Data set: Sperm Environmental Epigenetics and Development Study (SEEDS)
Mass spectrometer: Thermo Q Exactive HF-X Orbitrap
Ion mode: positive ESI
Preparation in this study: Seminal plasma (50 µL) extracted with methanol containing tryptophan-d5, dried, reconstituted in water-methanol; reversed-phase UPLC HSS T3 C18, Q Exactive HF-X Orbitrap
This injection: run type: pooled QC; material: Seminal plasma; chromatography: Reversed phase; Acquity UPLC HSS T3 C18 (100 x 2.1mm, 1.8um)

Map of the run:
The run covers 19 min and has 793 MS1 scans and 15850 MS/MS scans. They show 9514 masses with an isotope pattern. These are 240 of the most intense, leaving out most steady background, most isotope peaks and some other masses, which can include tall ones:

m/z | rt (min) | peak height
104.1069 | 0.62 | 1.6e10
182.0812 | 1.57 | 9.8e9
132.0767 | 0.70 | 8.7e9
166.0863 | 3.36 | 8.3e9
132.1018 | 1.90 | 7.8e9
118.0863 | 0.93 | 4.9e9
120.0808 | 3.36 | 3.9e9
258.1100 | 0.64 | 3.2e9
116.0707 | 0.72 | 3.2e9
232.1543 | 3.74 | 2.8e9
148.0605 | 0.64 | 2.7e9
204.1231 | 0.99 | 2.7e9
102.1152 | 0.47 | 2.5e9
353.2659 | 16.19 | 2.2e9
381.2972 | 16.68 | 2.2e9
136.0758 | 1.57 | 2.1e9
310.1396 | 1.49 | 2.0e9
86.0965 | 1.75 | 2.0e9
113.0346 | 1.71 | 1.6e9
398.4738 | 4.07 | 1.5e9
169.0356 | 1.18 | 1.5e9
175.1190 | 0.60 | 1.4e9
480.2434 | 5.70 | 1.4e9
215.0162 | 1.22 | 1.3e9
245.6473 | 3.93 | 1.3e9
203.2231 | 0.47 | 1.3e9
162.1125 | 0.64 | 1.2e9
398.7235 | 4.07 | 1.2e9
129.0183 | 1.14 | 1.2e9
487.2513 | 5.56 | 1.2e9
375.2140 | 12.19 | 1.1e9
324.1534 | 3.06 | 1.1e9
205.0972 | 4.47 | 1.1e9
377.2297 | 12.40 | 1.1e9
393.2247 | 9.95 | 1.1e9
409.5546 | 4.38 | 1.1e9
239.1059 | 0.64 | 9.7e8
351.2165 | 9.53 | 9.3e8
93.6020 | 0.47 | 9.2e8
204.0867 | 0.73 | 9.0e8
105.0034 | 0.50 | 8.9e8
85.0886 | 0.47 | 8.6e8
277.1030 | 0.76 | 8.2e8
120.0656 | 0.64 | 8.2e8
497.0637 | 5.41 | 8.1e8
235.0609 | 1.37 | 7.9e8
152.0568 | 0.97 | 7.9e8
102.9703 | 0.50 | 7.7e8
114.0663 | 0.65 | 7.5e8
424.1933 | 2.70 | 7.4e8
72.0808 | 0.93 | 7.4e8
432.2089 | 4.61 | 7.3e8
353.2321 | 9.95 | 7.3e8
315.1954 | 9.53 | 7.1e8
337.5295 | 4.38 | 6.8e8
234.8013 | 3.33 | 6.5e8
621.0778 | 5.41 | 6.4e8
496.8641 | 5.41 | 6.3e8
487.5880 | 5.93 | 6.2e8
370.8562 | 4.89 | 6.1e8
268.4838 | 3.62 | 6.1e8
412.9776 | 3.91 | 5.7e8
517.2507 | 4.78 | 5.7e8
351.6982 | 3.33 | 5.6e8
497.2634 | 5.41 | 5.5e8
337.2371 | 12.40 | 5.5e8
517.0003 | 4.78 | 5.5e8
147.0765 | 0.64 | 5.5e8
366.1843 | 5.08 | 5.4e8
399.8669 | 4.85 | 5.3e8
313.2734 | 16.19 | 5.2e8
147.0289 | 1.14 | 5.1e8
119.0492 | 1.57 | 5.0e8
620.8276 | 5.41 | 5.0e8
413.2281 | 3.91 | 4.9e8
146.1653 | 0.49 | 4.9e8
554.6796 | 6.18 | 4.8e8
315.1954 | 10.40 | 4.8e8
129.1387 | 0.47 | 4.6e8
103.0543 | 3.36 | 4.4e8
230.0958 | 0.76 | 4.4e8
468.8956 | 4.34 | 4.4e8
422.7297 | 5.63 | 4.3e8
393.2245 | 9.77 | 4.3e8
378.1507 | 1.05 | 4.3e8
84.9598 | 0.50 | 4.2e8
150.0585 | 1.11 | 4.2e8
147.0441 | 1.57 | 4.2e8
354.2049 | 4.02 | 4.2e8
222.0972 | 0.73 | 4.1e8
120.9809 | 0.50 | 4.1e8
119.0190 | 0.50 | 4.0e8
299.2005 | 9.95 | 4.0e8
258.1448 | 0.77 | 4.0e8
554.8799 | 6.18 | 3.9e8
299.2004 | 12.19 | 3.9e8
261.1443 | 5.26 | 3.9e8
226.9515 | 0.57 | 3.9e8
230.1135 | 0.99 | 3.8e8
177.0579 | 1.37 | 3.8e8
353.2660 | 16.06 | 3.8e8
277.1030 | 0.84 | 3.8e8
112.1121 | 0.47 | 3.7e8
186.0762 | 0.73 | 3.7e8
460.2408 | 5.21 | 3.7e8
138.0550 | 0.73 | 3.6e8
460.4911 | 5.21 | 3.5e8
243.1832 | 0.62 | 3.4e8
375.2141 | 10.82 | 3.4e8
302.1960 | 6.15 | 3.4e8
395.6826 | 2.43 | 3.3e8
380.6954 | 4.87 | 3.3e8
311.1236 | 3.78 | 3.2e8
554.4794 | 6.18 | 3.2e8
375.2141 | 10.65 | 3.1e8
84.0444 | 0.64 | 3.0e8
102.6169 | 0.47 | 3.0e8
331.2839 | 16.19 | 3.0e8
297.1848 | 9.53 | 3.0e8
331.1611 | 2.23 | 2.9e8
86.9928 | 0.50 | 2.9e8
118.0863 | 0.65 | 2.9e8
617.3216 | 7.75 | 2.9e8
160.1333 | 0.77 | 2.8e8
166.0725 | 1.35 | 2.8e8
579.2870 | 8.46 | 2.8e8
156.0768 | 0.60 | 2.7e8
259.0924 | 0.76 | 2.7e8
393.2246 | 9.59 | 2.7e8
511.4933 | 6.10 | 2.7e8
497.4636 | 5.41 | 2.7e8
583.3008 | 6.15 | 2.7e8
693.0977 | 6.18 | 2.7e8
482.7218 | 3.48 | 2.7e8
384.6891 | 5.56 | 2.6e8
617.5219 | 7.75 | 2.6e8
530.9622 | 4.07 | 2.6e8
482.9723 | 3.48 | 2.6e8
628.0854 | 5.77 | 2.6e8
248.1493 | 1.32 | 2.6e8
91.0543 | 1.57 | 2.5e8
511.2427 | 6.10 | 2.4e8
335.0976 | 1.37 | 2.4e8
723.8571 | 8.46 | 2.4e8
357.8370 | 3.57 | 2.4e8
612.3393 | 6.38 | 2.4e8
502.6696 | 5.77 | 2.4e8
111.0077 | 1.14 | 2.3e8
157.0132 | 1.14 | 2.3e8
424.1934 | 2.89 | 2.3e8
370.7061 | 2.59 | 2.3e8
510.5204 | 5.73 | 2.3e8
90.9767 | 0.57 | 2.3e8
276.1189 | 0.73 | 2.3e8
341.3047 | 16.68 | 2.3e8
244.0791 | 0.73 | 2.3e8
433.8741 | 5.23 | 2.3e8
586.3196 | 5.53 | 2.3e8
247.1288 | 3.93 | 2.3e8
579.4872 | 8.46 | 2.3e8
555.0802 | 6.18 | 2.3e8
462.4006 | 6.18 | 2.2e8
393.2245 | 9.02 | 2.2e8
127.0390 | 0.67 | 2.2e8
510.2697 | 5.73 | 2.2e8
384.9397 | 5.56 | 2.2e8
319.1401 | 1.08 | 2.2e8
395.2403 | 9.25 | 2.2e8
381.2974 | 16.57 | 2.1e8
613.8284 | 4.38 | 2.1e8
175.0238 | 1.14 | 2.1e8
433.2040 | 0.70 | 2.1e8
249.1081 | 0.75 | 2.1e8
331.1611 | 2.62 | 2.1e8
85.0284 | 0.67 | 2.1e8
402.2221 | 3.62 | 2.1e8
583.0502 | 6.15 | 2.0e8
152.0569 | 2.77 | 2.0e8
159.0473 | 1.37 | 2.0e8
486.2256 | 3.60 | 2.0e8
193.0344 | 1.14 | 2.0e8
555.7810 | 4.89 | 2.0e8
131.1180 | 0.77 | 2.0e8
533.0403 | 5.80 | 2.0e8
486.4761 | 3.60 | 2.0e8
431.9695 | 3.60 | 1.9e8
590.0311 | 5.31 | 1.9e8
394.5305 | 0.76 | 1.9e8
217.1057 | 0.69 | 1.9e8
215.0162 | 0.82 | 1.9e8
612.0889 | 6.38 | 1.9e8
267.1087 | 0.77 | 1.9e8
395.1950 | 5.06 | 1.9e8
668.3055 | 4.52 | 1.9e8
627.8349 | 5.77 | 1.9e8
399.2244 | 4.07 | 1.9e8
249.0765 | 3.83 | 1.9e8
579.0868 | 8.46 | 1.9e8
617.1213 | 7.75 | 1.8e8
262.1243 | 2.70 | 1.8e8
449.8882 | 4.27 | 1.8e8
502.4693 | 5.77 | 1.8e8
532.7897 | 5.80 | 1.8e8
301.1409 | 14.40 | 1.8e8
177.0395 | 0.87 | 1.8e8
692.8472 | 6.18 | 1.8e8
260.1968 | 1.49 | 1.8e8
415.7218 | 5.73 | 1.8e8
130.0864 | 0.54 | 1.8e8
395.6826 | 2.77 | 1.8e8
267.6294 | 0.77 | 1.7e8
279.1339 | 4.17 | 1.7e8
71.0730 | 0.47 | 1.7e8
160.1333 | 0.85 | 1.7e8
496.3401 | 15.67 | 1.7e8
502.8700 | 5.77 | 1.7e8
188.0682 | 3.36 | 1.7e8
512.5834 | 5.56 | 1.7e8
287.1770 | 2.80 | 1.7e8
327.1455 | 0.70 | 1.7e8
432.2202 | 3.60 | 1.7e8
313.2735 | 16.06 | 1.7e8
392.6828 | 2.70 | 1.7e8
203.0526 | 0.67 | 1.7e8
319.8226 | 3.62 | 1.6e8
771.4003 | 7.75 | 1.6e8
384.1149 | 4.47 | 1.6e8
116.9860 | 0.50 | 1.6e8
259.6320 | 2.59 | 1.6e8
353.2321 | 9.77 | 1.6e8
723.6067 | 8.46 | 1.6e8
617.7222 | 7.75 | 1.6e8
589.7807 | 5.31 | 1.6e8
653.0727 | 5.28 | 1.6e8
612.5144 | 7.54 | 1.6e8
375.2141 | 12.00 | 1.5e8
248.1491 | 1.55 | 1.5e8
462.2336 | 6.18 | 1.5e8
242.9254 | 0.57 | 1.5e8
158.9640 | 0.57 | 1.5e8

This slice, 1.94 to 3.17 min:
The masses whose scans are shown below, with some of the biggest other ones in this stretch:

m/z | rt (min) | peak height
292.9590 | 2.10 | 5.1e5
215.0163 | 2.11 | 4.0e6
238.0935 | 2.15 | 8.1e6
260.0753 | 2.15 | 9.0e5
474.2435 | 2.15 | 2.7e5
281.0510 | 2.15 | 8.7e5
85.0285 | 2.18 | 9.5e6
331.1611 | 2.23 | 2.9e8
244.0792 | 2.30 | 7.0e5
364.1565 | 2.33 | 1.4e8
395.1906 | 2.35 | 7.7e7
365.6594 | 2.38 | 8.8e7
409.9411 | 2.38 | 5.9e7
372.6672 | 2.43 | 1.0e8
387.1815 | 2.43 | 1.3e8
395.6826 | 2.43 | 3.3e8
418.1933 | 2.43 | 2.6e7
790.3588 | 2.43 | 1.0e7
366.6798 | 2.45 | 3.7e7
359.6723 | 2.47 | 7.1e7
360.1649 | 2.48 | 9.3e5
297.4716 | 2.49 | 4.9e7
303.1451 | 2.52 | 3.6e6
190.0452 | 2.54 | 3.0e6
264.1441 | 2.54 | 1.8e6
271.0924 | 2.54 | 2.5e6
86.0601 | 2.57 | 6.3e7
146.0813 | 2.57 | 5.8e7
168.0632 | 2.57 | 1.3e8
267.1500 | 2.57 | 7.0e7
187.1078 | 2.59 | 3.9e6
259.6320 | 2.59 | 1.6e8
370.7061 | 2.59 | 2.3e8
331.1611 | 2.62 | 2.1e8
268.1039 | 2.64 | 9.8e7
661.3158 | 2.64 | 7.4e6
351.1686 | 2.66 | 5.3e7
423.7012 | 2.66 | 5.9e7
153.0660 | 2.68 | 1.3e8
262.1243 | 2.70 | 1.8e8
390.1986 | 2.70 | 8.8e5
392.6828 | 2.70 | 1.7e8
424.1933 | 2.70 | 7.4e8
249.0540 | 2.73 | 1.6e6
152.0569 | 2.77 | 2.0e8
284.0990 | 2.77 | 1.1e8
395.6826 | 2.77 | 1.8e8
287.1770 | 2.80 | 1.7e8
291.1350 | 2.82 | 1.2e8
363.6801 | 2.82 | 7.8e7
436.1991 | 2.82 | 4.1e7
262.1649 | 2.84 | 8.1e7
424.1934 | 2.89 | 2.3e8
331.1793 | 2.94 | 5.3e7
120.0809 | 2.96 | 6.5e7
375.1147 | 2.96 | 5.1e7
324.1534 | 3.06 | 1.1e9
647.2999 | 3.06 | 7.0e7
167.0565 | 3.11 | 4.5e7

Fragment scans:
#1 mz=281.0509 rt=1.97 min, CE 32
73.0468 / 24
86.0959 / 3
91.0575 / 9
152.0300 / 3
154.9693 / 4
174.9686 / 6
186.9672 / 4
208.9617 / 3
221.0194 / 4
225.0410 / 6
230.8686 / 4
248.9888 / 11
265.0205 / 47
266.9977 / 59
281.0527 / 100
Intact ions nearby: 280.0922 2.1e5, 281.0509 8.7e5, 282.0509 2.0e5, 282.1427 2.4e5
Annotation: Reads as siloxane background ion. (p = 0.95)

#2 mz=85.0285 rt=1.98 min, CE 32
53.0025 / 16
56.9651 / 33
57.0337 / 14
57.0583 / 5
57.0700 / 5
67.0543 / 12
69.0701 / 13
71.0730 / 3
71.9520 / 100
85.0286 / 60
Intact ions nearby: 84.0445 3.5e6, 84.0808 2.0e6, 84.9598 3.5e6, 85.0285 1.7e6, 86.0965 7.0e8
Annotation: Best ion formula, uncertain: C4H5O2+. This ion alone may not settle the call. The spectrum may be mixed.

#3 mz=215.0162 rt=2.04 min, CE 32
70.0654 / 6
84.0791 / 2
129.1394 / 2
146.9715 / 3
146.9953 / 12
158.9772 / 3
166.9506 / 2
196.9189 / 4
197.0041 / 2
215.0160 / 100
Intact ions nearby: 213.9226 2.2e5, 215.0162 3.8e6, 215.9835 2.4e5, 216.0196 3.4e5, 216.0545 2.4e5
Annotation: Reads as inorganic or metal-containing ion. This scan alone may not settle the call. (p = 0.78)

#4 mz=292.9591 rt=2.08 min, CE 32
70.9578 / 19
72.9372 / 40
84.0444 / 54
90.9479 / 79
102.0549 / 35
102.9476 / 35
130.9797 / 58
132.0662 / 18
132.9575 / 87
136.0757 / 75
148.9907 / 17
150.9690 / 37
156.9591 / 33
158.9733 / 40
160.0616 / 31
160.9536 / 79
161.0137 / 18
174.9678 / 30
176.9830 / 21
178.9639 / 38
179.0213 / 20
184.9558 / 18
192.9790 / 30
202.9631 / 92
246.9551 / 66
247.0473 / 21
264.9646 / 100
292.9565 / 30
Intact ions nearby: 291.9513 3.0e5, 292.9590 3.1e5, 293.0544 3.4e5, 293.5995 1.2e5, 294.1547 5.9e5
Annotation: Reads as inorganic or metal-containing ion. (p = 0.80) The spectrum may be mixed.

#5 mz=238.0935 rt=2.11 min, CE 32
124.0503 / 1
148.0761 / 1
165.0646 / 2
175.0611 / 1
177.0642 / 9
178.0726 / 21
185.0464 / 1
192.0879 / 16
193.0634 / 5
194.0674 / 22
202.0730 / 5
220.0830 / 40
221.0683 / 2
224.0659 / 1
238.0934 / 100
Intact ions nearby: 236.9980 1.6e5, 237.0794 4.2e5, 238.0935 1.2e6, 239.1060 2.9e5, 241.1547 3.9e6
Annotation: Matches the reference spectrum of Biopterin. Formula C9H11N5O3, ion [M+H]+, structure CC(O)C(O)c1cnc2[nH]c(N)nc(=O)c2n1.
Annotated peaks:
238.0934: C9H12N5O3+ precursor
220.0830: C9H10N5O2+ (H2O lost)
202.0730: C9H8N5O+ (2 H2O lost)
194.0674: C7H8N5O2+ (C2H4O lost)
192.0879: C8H10N5O+ (CH2O2 lost)
185.0464: C9H5N4O+ (2 H2O + NH3 lost)
178.0726: C7H8N5O+ (C2H4O2 lost)
177.0642: C7H7N5O+•
175.0611: C8H7N4O+ (CH5NO2 lost)
124.0503: C5H6N3O+

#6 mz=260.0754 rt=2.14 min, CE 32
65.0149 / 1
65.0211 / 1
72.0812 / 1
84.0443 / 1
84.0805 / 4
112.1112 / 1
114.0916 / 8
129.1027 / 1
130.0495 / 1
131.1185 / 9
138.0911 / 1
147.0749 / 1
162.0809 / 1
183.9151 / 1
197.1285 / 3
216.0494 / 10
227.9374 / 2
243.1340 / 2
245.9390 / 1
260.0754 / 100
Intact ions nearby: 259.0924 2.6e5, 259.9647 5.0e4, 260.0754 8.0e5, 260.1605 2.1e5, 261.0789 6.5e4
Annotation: Comes out with scan 5, and together they fit one molecule, C9H11N5O3, as [M+H]+ there and [M+Na]+ here. The ion is then C9H11N5NaO3+.

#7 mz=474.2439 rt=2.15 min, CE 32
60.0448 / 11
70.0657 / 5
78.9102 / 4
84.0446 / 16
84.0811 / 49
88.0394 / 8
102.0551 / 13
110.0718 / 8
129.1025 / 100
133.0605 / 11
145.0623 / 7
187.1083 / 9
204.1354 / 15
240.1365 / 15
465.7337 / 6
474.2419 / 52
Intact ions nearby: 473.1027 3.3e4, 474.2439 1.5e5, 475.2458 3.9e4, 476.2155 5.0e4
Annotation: Fragments with one fitting formula: 129.1025 C6H13N2O+, 110.0718 C5H8N3+, 102.0551 C4H8NO2+, 88.0394 C3H6NO2+, 84.0811 C5H10N+, 84.0446 C4H6NO+, 60.0448 C2H6NO+. Often a marker: 84.0811 (lysine or pipecolate immonium), 84.0446 (glutamate or glutamine fragment); isomers are possible. Candidate ion formulas, none certain: C21H36N3O9+ 0.19.

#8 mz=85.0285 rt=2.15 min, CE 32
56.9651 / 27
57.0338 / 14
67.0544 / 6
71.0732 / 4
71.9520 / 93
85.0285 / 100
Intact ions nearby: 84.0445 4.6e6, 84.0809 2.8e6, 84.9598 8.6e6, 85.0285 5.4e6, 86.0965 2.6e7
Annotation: Best ion formula, uncertain: C4H5O2+. This ion alone may not settle the call. The spectrum may be mixed.

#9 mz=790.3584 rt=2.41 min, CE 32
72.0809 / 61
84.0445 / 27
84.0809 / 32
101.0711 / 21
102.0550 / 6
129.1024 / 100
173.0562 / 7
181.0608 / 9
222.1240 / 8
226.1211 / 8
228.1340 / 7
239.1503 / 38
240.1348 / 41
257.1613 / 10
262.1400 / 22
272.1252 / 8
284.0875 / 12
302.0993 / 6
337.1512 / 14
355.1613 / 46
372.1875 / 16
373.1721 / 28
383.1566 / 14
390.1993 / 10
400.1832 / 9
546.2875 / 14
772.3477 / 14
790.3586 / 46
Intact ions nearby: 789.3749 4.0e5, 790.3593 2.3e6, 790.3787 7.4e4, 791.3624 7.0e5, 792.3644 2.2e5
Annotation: Ion C31H52N9O15+, likely [M+H]+ of C31H51N9O15; structure open. (p = 0.94).
Annotated peaks:
790.3586: C31H52N9O15+ precursor
772.3477: C31H50N9O14+ (H2O lost)
284.0875: C11H14N3O6+
262.1400: C10H20N3O5+
257.1613: C11H21N4O3+
240.1348: C11H18N3O3+
239.1503: C11H19N4O2+
228.1340: C10H18N3O3+
222.1240: C11H16N3O2+
181.0608: C8H9N2O3+
173.0562: C6H9N2O4+
129.1024: C6H13N2O+
102.0550: C4H8NO2+
101.0711: C4H9N2O+
84.0809: C5H10N+
84.0445: C4H6NO+
72.0809: C4H10N+

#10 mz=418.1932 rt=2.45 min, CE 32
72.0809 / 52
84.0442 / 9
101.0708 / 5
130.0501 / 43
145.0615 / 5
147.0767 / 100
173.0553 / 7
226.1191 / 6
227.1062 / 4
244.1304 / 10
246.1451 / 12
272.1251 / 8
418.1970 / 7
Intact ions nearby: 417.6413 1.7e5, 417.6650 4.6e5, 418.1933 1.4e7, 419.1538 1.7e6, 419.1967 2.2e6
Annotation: Ion C16H28N5O8+, likely [M+H]+ of C16H27N5O8; structure open. (p = 1.00).
Possible structures for C16H27N5O8 [M+H]+ (probability):
CC(C)C(NC(=O)CNC(=O)C(N)CC(=O)O)C(=O)NC(CCC(N)=O)C(=O)O (in silico) (0.07)
CC(C)C(NC(=O)C(CC(=O)O)NC(=O)CN)C(=O)NC(CCC(N)=O)C(=O)O (in silico) (0.06)
not listed (0.87)
Annotated peaks:
418.1970: C16H28N5O8+ precursor
272.1251: C11H18N3O5+
246.1451: C10H20N3O4+
226.1191: C10H16N3O3+
173.0553: C6H9N2O4+
147.0767: C5H11N2O3+
145.0615: C5H9N2O3+
130.0501: C5H8NO3+
101.0708: C4H9N2O+
84.0442: C4H6NO+
72.0809: C4H10N+

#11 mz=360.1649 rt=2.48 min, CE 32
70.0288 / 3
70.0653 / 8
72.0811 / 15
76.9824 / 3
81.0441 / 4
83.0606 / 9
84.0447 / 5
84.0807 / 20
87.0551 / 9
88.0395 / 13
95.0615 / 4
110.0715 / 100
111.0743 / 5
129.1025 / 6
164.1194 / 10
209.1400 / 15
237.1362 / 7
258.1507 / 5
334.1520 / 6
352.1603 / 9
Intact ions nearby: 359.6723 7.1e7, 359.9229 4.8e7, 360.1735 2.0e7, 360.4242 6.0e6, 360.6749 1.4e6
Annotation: Fragments with one fitting formula: 129.1025 C6H13N2O+, 110.0715 C5H8N3+, 88.0395 C3H6NO2+, 87.0551 C3H7N2O+, 84.0807 C5H10N+, 84.0447 C4H6NO+, 83.0606 C4H7N2+, 72.0811 C4H10N+, 70.0653 C4H8N+. Often a marker: 110.0715 (histidine immonium), 84.0807 (lysine or pipecolate immonium); isomers are possible. The spectrum may be mixed.

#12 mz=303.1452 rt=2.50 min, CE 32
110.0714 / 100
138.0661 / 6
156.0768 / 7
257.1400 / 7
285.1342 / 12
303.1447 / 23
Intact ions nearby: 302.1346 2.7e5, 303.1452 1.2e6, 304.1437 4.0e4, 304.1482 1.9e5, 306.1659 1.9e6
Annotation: Level 3: related to the [M+H]+ ion of a known compound, O=C(Cc1ccccc1)NC(Cc1cnc[nH]1)C(=O)O, with +CH3N (+29.0265 Da). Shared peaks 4, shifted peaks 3. Likely C15H18N4O3, observed as [M+H]+. The formula is firmer than the structure.
Annotated peaks:
303.1447: C15H19N4O3+ precursor
285.1342: C15H17N4O2+ (H2O lost)
257.1400: C14H17N4O+ (CH2O2 lost)
156.0768: C6H10N3O2+
110.0714: C5H8N3+

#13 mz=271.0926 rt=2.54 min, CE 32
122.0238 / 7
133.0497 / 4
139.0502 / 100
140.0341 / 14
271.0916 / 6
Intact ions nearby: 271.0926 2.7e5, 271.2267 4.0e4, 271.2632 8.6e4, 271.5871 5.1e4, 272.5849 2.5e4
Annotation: Ion C11H15N2O6+, likely [M+H]+ of C11H14N2O6; structure open. (p = 0.86).
Possible structures for C11H14N2O6 [M+H]+ (probability):
1 Beta-ribofuranosylpyridin-4-one 3-carboxamide, NC(=O)c1cn(C2OC(CO)C(O)C2O)ccc1=O (0.07)
NC(=O)c1cccn(C2OC(CO)C(O)C2O)c1=O (0.06)
not listed (0.87)
Annotated peaks:
271.0916: C11H15N2O6+ precursor
140.0341: C6H6NO3+
139.0502: C6H7N2O2+
122.0238: C6H4NO2+

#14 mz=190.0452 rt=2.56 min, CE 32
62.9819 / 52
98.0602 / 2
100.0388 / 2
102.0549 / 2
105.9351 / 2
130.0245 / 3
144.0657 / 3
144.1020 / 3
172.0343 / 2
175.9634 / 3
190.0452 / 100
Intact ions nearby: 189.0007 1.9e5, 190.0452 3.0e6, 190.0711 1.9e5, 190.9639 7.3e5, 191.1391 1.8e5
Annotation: Not annotated.

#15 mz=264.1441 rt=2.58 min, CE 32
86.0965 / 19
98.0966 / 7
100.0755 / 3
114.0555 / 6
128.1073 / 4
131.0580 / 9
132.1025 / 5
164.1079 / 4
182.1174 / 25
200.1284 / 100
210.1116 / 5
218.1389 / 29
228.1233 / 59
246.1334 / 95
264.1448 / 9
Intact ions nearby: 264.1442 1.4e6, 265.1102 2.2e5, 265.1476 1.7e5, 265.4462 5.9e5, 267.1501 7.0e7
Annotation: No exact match. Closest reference: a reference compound, CC(C)CC(NC(C=O)C(O)C(O)C(O)CO)C(=O)O ([M+H]+ 294.1547), shifted by -30.0106 (-CH2O). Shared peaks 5, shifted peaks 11. Ion C11H22NO6+, neutral C11H21NO6. The scaffold is a hypothesis.
Annotated peaks:
264.1448: C11H22NO6+ precursor
246.1334: C11H20NO5+ (H2O lost)
228.1233: C11H18NO4+ (2 H2O lost)
218.1389: C10H20NO4+ (CH2O2 lost)
200.1284: C10H18NO3+ (CH2O2 + H2O lost)
182.1174: C10H16NO2+
164.1079: C10H14NO+
132.1025: C6H14NO2+
128.1073: C7H14NO+
114.0555: C5H8NO2+
98.0966: C6H12N+
86.0965: C5H12N+

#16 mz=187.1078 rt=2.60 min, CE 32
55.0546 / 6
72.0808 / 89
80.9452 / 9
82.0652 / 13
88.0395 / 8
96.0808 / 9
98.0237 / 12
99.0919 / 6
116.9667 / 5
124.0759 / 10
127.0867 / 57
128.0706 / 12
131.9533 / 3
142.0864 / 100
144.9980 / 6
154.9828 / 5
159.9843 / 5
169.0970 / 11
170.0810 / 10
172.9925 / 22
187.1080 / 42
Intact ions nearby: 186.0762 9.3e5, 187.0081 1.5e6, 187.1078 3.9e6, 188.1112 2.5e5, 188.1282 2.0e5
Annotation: The ion is C8H15N2O3+. May be an in-source fragment. (p = 0.99).
Annotated peaks:
187.1080: C8H15N2O3+ precursor
170.0810: C8H12NO3+ (NH3 lost)
169.0970: C8H13N2O2+ (H2O lost)
142.0864: C7H12NO2+ (CH3NO lost)
128.0706: C6H10NO2+ (C2H5NO lost)
127.0867: C6H11N2O+ (C2H4O2 lost)
124.0759: C7H10NO+ (CH5NO2 lost)
99.0919: C5H11N2+ (C3H4O3 lost)
98.0237: C4H4NO2+ (C4H11NO lost)
96.0808: C6H10N+ (C2H5NO3 lost)
88.0395: C3H6NO2+ (C5H9NO lost)
82.0652: C5H8N+
72.0808: C4H10N+
55.0546: C4H7+

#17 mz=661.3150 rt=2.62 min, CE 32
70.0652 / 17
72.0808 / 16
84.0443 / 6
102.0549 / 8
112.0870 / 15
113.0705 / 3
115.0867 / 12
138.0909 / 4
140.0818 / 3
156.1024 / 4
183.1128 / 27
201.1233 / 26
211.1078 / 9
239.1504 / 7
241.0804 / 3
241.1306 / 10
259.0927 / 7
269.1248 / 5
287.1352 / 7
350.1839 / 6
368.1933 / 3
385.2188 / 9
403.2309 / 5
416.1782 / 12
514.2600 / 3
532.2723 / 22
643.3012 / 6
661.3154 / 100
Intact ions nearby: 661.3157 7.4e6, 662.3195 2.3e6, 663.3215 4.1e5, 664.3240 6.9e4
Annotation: Ion C26H45N8O12+, likely [M+H]+ of C26H44N8O12; structure open. (p = 0.99).
Annotated peaks:
661.3154: C26H45N8O12+ precursor
532.2723: C21H38N7O9+
514.2600: C20H40N3O12+
416.1782: C16H26N5O8+
403.2309: C16H31N6O6+
368.1933: C16H26N5O5+
350.1839: C18H26N2O5+•
287.1352: C11H19N4O5+
269.1248: C11H17N4O4+
259.0927: C10H15N2O6+
241.1306: C10H17N4O3+
239.1504: C11H19N4O2+
211.1078: C10H15N2O3+
201.1233: C9H17N2O3+
183.1128: C9H15N2O2+
156.1024: C8H14NO2+
140.0818: C6H10N3O+
138.0909: C8H12NO+
115.0867: C5H11N2O+
113.0705: C5H9N2O+
112.0870: C5H10N3+
102.0549: C4H8NO2+
84.0443: C4H6NO+
72.0808: C4H10N+
70.0652: C4H8N+

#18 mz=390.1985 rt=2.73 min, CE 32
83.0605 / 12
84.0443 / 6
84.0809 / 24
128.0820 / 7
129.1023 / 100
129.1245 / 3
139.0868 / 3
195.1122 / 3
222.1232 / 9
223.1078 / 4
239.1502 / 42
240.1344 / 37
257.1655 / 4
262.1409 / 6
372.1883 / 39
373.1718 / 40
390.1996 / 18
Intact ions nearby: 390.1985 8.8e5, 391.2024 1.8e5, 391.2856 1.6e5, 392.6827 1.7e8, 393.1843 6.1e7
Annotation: The ion is C15H28N5O7+. (p = 1.00).
Annotated peaks:
390.1996: C15H28N5O7+ precursor
373.1718: C15H25N4O7+ (NH3 lost)
372.1883: C15H26N5O6+ (H2O lost)
262.1409: C10H20N3O5+
240.1344: C11H18N3O3+
239.1502: C11H19N4O2+
222.1232: C11H16N3O2+
129.1023: C6H13N2O+
128.0820: C5H10N3O+
84.0809: C5H10N+
84.0443: C4H6NO+
83.0605: C4H7N2+

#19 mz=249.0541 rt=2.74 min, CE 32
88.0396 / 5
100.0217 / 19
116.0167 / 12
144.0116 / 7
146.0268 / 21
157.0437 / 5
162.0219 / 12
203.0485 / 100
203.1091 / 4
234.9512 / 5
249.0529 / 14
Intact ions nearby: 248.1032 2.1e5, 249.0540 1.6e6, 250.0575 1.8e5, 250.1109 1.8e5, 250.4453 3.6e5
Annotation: Ion C8H13N2O5S+, likely [M+H]+ of C8H12N2O5S; structure open. (p = 0.97).
Possible structures for C8H12N2O5S [M+H]+ (probability):
CC1(C(=O)O)NC(C(=O)NCC(=O)O)CS1 (in silico) (0.17)
O=C(O)CNC(=O)C1CSCC(C(=O)O)N1 (in silico) (0.03)
not listed (0.80)
Annotated peaks:
249.0529: C8H13N2O5S+ precursor
203.0485: C7H11N2O3S+ (CH2O2 lost)
162.0219: C5H8NO3S+ (C3H5NO2 lost)
157.0437: C6H9N2OS+ (C2H4O4 lost)
146.0268: C5H8NO2S+
144.0116: C5H6NO2S+
116.0167: C4H6NOS+
100.0217: C4H6NS+
88.0396: C3H6NO2+

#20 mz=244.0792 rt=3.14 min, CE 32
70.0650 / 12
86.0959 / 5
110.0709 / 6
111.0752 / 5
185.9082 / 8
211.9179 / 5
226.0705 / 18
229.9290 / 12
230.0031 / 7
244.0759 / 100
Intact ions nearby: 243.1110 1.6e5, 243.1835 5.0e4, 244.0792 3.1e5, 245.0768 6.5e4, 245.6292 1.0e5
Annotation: Fragments with one fitting formula: 110.0709 C5H8N3+, 86.0959 C5H12N+, 70.0650 C4H8N+. Often a marker: 110.0709 (histidine immonium), 86.0959 (leucine or isoleucine immonium), 70.0650 (proline immonium); isomers are possible.

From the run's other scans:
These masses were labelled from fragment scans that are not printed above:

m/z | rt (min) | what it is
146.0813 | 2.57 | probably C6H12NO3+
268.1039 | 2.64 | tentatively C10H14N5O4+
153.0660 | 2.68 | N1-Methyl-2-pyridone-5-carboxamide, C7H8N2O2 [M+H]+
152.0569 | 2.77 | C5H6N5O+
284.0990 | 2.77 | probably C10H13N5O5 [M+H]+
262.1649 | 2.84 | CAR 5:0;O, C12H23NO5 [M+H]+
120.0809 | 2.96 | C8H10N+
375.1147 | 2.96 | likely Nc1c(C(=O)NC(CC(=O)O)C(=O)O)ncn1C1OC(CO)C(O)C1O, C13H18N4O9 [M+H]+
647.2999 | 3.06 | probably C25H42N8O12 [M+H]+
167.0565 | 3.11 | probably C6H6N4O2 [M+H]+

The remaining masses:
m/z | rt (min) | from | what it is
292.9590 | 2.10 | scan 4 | probably an inorganic or metal-containing ion
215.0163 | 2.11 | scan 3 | probably an inorganic or metal-containing ion
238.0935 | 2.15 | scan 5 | putatively Biopterin, C9H11N5O3 [M+H]+
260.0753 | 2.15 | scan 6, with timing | probably [M+Na]+ of the molecule that gives 238.0935 (putatively Biopterin)
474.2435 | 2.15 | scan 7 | unlabelled
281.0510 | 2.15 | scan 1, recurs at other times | probably a siloxane background ion (perhaps background, or a peak's tail)
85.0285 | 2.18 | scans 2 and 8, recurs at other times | tentatively C4H5O2+ (the spectrum may be mixed) (perhaps background, or a peak's tail)
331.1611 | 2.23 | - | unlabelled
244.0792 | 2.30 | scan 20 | unlabelled
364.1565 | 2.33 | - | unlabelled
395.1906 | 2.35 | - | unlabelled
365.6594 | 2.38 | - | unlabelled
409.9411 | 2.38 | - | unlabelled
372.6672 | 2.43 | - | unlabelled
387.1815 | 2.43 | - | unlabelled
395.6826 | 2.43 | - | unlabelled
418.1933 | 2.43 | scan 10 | probably C16H27N5O8 [M+H]+
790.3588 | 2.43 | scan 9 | probably C31H51N9O15 [M+H]+
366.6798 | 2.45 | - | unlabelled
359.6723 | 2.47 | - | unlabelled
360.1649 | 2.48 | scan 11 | unlabelled
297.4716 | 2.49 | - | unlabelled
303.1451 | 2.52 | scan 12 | probably C15H18N4O3 [M+H]+
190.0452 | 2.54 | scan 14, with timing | probably [M+2Na-H]+ of the molecule that gives 146.0813 (C6H11NO3)
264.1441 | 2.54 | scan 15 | probably C11H21NO6 [M+H]+
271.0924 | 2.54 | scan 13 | probably C11H14N2O6 [M+H]+
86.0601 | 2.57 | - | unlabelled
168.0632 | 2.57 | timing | probably [M+Na]+ of the molecule that gives 146.0813 (C6H11NO3)
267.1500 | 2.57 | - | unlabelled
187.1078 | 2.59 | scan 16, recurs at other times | C8H15N2O3+ (perhaps background, or a peak's tail)
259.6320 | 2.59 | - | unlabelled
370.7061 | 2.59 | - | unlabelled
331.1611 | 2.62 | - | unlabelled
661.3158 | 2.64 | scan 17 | probably C26H44N8O12 [M+H]+
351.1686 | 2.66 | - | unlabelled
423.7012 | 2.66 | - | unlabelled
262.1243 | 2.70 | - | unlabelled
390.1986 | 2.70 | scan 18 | C15H28N5O7+
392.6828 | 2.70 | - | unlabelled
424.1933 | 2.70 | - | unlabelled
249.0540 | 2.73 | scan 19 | probably C8H12N2O5S [M+H]+
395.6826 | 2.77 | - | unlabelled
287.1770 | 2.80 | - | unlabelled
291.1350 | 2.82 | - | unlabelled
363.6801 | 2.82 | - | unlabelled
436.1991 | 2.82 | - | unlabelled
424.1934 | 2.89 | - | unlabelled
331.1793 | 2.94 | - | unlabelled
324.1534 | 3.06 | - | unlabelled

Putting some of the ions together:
- At 2.15 min, 2 masses probably come from one molecule, putatively Biopterin (C9H11N5O3): 238.0935 [M+H]+ and 260.0753 [M+Na]+.
- At 2.57 min, 3 masses probably come from one molecule, C6H11NO3: 146.0813 [M+H]+, 168.0632 [M+Na]+ and 190.0452 [M+2Na-H]+.